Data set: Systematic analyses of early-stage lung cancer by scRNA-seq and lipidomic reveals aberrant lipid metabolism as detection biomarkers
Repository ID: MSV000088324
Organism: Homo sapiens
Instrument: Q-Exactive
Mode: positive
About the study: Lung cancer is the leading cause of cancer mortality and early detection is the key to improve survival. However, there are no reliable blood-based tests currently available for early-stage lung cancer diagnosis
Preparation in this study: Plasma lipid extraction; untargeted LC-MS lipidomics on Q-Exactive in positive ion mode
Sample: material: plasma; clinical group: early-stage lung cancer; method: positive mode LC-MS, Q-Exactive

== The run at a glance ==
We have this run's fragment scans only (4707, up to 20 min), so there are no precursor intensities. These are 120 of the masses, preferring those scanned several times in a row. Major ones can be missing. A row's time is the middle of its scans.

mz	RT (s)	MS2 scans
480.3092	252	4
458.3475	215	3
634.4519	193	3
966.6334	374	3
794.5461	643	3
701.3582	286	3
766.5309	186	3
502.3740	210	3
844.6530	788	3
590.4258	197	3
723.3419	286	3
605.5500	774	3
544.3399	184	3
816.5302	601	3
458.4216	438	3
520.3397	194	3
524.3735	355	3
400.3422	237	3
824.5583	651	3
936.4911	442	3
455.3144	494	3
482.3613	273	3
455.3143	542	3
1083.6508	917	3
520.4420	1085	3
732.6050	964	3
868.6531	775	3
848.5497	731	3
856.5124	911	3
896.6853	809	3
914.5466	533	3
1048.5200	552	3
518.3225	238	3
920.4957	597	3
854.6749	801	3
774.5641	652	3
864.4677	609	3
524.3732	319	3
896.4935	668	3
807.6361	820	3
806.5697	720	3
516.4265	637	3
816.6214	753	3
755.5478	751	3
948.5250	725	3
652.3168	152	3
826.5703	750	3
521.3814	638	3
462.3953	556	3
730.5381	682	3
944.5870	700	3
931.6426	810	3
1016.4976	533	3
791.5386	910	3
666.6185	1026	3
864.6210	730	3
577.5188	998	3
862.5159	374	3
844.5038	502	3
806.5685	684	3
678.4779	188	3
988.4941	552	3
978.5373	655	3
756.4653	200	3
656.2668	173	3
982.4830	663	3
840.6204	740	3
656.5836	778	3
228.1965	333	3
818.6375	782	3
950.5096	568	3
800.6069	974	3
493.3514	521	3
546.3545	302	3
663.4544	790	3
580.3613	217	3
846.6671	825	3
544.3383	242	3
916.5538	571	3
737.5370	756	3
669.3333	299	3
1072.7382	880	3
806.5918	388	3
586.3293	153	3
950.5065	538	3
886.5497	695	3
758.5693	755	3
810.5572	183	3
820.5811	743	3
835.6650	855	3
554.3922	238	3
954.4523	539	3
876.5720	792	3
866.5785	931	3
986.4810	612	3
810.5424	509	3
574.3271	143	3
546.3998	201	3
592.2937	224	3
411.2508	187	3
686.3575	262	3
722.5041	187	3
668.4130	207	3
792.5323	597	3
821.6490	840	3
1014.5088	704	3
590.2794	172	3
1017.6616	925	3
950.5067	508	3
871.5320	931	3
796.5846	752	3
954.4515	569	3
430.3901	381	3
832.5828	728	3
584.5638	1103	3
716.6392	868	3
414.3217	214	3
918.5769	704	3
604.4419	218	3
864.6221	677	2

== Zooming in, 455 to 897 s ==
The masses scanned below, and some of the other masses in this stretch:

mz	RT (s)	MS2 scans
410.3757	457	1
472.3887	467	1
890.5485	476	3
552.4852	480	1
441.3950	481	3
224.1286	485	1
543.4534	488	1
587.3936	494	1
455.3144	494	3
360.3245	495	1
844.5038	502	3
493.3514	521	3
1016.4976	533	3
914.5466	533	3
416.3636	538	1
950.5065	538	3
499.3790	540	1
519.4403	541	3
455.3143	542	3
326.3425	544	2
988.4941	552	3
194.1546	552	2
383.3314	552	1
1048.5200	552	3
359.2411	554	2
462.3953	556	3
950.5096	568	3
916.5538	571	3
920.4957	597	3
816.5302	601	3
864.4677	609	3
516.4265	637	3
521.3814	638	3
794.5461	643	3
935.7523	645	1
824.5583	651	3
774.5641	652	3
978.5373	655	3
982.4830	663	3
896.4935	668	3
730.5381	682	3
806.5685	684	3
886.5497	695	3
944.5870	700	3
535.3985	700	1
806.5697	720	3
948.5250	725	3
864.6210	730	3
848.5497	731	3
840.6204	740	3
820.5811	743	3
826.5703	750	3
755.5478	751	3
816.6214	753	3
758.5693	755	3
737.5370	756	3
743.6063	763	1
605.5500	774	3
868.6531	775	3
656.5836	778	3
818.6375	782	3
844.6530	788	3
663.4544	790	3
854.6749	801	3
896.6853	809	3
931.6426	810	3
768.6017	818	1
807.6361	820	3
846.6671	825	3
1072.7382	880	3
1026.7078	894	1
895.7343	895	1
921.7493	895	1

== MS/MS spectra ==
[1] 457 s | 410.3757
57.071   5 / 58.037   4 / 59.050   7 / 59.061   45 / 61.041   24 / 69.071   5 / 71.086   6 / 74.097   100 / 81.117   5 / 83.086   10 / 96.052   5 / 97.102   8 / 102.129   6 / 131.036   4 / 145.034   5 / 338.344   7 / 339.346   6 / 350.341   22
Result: Small ions: 102.129 C6H16N+, 97.102 C7H13+, 83.086 C6H11+, 74.097 C4H12N+, 71.086 C5H11+, 59.061 C2H7N2+, 59.050 C3H7O+, 57.071 C4H9+. No confident formula. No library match.

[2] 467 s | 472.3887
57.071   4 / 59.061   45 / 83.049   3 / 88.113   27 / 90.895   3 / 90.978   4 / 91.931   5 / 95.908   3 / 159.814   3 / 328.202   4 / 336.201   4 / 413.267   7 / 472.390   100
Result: Small ions: 88.113 C5H14N+, 59.061 C2H7N2+, 57.071 C4H9+. Tentative formulas, best first: C29H50N3O2+ 0.13. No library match.

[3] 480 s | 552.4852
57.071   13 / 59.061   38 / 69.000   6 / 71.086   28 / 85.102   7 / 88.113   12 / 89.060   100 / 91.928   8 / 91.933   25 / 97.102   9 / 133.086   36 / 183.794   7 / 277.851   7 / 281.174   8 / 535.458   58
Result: Tentatively CCCCCCCCCCCCCCCCCCOCCOCCOCCOCCOCCOCCO or a related isomer (C30H62O7, [M+NH4]+). Estimated probability 0.63. Likely class: Organooxygen compounds.
Peak assignments: m/z 535.458 C30H63O7+ loss of NH3 | m/z 97.102 C7H13+ | m/z 85.102 C6H13+ | m/z 71.086 C5H11+ | m/z 57.071 C4H9+

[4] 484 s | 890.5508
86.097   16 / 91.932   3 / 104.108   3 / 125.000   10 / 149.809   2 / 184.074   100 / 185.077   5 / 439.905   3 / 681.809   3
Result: Best ion formula, uncertain: C47H82NNaO11P+. Another ion of the same compound would help confirm this. Estimated probability 0.70.
Peak assignments: m/z 86.097 C5H12N+

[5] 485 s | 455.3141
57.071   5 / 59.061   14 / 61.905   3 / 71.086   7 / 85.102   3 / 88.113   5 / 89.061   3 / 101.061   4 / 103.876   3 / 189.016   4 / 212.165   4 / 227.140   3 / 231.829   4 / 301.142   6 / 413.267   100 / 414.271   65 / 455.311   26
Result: Best ion formula, uncertain: C27H44NaO4+. Estimated probability 0.58.
Peak assignments: m/z 455.311 C27H44NaO4+ precursor | m/z 413.267 C24H38NaO4+ loss of C3H6 | m/z 301.142 C16H22NaO4+ | m/z 189.016 C8H6NaO4+ | m/z 101.061 C5H9O2+ | m/z 71.086 C5H11+ | m/z 57.071 C4H9+
Possible structures for C27H44O4 [M+Na]+ (probability): 1-O-hexadecyl 2-O-propan-2-yl benzene-1,2-dicarboxylate, CCCCCCCCCCCCCCCCOC(=O)c1ccccc1C(=O)OC(C)C (29%) | other (71%)

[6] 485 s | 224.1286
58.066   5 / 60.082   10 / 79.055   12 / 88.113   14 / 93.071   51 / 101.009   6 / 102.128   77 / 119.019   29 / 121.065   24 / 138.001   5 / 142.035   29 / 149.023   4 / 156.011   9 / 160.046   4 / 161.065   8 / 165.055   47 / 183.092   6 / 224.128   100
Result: Ion formula C12H18NO3+; adduct and structure open. Estimated probability 1.00.
Peak assignments: m/z 224.128 C12H18NO3+ precursor | m/z 165.055 C9H9O3+ loss of C3H9N | m/z 121.065 C8H9O+ | m/z 93.071 C7H9+ | m/z 88.113 C5H14N+ | m/z 79.055 C6H7+ | m/z 60.082 C3H10N+ | m/z 58.066 C3H8N+

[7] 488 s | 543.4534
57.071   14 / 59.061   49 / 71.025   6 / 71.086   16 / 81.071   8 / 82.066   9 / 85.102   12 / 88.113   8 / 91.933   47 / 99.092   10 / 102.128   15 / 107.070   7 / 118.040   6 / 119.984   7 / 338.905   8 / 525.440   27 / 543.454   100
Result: Small ions: 107.070 C4H11O3+, 102.128 C6H16N+, 99.092 C5H11N2+, 88.113 C5H14N+, 85.102 C6H13+, 82.066 C5H8N+, 81.071 C6H9+, 71.086 C5H11+, 71.025 C2H3N2O+, 59.061 C2H7N2+, 57.071 C4H9+. No confident formula. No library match.

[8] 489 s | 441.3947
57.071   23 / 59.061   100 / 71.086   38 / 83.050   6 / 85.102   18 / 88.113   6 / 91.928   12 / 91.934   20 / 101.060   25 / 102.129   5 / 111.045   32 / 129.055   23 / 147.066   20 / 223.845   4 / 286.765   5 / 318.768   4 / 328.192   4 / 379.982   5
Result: Likely formula C27H52O4 ([M+H]+, ion C27H53O4+). Estimated probability 0.88. Likely class: Fatty Acyls.
Peak assignments: m/z 147.066 C6H11O4+ | m/z 129.055 C6H9O3+ | m/z 111.045 C6H7O2+ | m/z 101.060 C5H9O2+ | m/z 85.102 C6H13+ | m/z 83.050 C5H7O+ | m/z 71.086 C5H11+ | m/z 57.071 C4H9+
Possible structures for C27H52O4 [M+H]+ (probability): CCCCCCCCCCCCCOC(=O)CCCCC(=O)OCCCCCCCC (in silico) (14%) | other (86%)

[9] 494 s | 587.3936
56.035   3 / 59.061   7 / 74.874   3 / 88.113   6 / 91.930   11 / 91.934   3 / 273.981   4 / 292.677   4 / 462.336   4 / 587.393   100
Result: Best ion formula, uncertain: C33H56NaO7+. Another ion of the same compound would help confirm this.

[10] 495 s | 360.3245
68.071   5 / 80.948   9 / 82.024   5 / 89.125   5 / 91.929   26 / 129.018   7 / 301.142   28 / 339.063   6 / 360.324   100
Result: Ion formula C22H43NNaO+; adduct and structure open. Another ion of the same compound would help confirm this.

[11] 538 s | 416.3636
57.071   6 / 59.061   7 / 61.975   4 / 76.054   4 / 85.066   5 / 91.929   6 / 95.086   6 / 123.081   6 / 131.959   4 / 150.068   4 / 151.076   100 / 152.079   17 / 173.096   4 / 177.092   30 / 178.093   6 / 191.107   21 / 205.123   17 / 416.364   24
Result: Tentative formulas, best first: C26H46N3O+ 0.66. The first would be C26H45N3O as [M+H]+. Assuming C26H46N3O+: assigned product ions: 173.096 C12H13O+, 150.068 C7H8N3O+, 123.081 C8H11O+, 95.086 C7H11+, 85.066 C5H9O+, 59.061 C2H7N2+, 57.071 C4H9+. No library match.

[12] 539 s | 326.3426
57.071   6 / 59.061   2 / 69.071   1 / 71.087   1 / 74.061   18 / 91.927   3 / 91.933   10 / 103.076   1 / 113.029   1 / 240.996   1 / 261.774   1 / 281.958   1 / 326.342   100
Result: Best ion formula, uncertain: C21H44NO+. Estimated probability 0.58.
Peak assignments: m/z 326.342 C21H44NO+ precursor | m/z 74.061 C3H8NO+ | m/z 71.087 C5H11+ | m/z 69.071 C5H9+ | m/z 57.071 C4H9+
Possible structures for C21H43NO [M+H]+ (probability): N-methyl-N-octadecylacetamide, CCCCCCCCCCCCCCCCCCN(C)C(C)=O (9%) | N-octadecylpropanamide, CCCCCCCCCCCCCCCCCCNC(=O)CC (5%) | other (86%)

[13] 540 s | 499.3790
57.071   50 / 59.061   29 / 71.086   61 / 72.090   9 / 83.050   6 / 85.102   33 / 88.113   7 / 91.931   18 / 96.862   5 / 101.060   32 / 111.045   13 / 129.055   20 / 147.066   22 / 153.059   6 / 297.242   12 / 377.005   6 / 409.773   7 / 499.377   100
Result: Small ions: 88.113 C5H14N+, 85.102 C6H13+, 71.086 C5H11+, 59.061 C2H7N2+, 57.071 C4H9+. No confident formula. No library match.

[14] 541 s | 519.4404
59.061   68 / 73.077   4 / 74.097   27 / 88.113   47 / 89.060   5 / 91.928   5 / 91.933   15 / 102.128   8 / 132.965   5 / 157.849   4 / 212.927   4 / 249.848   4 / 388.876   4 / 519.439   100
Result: Ion formula C31H60NaO4+; adduct and structure open. Another ion of the same compound would help confirm this. Much of the strong signal is not assigned to this ion.

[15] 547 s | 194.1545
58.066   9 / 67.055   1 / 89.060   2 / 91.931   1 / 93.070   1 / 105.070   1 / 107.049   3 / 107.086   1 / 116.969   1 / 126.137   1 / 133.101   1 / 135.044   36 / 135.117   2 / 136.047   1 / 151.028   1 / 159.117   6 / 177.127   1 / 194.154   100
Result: Likely formula C12H19NO ([M+H]+, ion C12H20NO+).

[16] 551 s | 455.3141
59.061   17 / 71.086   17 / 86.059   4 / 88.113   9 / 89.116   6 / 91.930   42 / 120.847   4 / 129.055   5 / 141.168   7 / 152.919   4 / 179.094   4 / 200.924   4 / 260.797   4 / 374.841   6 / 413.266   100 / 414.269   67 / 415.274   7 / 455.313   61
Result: Best ion formula, uncertain: C27H44NaO4+.

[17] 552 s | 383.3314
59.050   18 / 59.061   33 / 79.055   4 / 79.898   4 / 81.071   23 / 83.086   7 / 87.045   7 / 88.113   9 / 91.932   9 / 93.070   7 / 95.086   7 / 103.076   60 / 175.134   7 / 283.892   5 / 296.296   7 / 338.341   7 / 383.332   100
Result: Ion formula C27H43O+; adduct and structure open. This scan alone may not settle the call.

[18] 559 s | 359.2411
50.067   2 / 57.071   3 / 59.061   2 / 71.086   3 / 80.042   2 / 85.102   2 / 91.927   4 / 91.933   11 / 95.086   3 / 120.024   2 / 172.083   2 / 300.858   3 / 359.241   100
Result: Ion formula C17H36NaO6+; adduct and structure open. Another ion of the same compound would help confirm this.

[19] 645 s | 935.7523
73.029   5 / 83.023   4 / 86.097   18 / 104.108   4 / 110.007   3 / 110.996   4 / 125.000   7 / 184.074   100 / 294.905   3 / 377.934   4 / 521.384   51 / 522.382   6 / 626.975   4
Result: Small ions: 86.097 C5H12N+, 73.029 C3H5O2+. No confident formula. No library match.

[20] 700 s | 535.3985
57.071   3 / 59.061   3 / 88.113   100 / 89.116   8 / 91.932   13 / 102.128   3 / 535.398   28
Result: Ion formula C30H56NaO6+; adduct and structure open. This scan alone may not settle the call. Much of the strong signal is not assigned to this ion.

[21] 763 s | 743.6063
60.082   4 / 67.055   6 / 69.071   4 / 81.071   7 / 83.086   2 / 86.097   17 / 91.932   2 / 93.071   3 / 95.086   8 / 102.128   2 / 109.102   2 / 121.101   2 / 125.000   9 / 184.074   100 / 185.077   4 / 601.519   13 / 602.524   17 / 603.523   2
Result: Fragments are those of a sphingomyelin. Mass fits SM 37:2;O2, C42H83N2O6P, as [M+H]+. Only the total of carbons and double bonds is known.
Peak assignments: m/z 184.074 C5H15NO4P+ | m/z 125.000 C2H6O4P+ | m/z 95.086 C7H11+ | m/z 86.097 C5H12N+ | m/z 81.071 C6H9+ | m/z 67.055 C5H7+

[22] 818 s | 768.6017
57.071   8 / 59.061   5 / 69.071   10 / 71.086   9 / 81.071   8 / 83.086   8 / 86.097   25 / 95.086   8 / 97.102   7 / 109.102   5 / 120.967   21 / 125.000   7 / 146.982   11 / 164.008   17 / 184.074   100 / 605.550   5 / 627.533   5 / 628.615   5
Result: Small ions: 109.102 C8H13+, 97.102 C7H13+, 95.086 C7H11+, 86.097 C5H12N+, 83.086 C6H11+, 81.071 C6H9+, 71.086 C5H11+, 69.071 C5H9+, 57.071 C4H9+. No confident formula. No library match.

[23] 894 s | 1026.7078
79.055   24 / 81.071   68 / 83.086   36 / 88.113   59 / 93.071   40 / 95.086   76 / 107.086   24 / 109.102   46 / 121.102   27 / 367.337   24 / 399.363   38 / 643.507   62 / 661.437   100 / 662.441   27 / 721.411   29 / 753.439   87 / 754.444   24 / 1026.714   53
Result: Small ions: 121.102 C9H13+, 109.102 C8H13+, 107.086 C8H11+, 95.086 C7H11+, 93.071 C7H9+, 88.113 C5H14N+, 83.086 C6H11+, 81.071 C6H9+, 79.055 C6H7+. No confident formula. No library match.

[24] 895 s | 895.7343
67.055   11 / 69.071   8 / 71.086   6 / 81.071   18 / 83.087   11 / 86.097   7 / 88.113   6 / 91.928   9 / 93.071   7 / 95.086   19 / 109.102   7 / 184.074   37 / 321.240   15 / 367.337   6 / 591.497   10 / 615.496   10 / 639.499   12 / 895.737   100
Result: Small ions: 109.102 C8H13+, 95.086 C7H11+, 93.071 C7H9+, 88.113 C5H14N+, 86.097 C5H12N+, 83.087 C6H11+, 81.071 C6H9+, 71.086 C5H11+, 69.071 C5H9+, 67.055 C5H7+. No confident formula. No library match.

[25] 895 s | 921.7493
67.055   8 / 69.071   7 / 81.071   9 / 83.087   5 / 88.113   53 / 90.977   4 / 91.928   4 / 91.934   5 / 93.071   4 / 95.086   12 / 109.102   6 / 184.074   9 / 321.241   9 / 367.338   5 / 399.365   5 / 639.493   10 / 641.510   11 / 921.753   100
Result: Best ion formula, uncertain: C57H102NaO7+. Estimated probability 0.68.
Peak assignments: m/z 921.753 C57H102NaO7+ precursor | m/z 641.510 C39H70NaO5+ | m/z 321.241 C18H34NaO3+ | m/z 109.102 C8H13+ | m/z 95.086 C7H11+ | m/z 93.071 C7H9+ | m/z 83.087 C6H11+ | m/z 81.071 C6H9+ | m/z 69.071 C5H9+ | m/z 67.055 C5H7+

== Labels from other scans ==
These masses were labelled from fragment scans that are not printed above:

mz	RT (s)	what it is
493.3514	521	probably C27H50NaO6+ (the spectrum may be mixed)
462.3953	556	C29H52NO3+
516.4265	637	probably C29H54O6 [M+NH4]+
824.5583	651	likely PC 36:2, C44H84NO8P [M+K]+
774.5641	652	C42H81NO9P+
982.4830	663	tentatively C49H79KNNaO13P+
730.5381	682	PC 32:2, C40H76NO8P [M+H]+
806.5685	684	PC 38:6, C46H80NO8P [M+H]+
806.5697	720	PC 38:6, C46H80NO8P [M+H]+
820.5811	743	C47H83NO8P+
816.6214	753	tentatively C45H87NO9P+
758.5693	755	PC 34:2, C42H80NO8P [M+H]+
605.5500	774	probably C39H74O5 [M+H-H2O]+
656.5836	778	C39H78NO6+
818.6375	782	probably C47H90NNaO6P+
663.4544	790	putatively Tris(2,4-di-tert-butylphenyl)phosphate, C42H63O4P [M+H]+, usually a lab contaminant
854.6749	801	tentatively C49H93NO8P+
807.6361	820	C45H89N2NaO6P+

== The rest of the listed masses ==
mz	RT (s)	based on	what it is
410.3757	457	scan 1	unlabelled
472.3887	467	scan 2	unlabelled
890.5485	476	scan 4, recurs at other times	tentatively C47H82NNaO11P+ (perhaps background, or a peak's tail)
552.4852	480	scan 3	tentatively CCCCCCCCCCCCCCCCCCOCCOCCOCCOCCOCCOCCO or an isomer, C30H62O7 [M+NH4]+, usually a lab contaminant
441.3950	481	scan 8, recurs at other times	probably C27H52O4 [M+H]+ (perhaps background, or a peak's tail)
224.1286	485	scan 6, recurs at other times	C12H18NO3+ (perhaps background, or a peak's tail)
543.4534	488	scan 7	unlabelled
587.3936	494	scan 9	tentatively C33H56NaO7+
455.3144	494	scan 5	tentatively C27H44NaO4+
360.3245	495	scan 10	probably C22H43NNaO+
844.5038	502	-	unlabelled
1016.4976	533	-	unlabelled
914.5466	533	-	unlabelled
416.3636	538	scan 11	unlabelled
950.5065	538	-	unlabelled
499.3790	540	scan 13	unlabelled
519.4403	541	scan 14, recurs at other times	probably C31H60NaO4+ (the spectrum may be mixed) (perhaps background, or a peak's tail)
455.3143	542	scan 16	tentatively C27H44NaO4+
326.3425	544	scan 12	tentatively C21H44NO+
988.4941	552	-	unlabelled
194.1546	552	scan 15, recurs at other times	probably C12H19NO [M+H]+ (perhaps background, or a peak's tail)
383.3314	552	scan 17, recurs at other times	probably C27H43O+ (perhaps background, or a peak's tail)
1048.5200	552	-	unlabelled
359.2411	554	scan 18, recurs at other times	probably C17H36NaO6+ (perhaps background, or a peak's tail)
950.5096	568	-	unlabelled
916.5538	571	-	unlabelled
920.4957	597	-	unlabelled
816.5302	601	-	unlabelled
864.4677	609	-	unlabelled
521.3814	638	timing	probably [M+Na]+ of the molecule that gives 516.4265 (C29H54O6)
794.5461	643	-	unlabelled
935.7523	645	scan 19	unlabelled
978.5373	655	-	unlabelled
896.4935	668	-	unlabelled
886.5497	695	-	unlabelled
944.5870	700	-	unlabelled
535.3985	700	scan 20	probably C30H56NaO6+ (the spectrum may be mixed)
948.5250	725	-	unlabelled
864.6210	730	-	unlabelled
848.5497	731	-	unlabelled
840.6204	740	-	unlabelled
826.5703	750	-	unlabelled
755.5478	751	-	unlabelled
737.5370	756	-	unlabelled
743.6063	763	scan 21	SM 37:2;O2, C42H83N2O6P [M+H]+
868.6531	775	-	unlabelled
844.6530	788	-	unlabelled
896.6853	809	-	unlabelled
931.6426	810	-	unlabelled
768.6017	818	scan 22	unlabelled
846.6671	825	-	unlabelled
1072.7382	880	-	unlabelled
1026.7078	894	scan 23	unlabelled
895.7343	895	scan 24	unlabelled
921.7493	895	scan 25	tentatively C57H102NaO7+

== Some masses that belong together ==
- At 637 s, 2 masses probably come from one molecule, C29H54O6: 516.4265 [M+NH4]+ and 521.3814 [M+Na]+.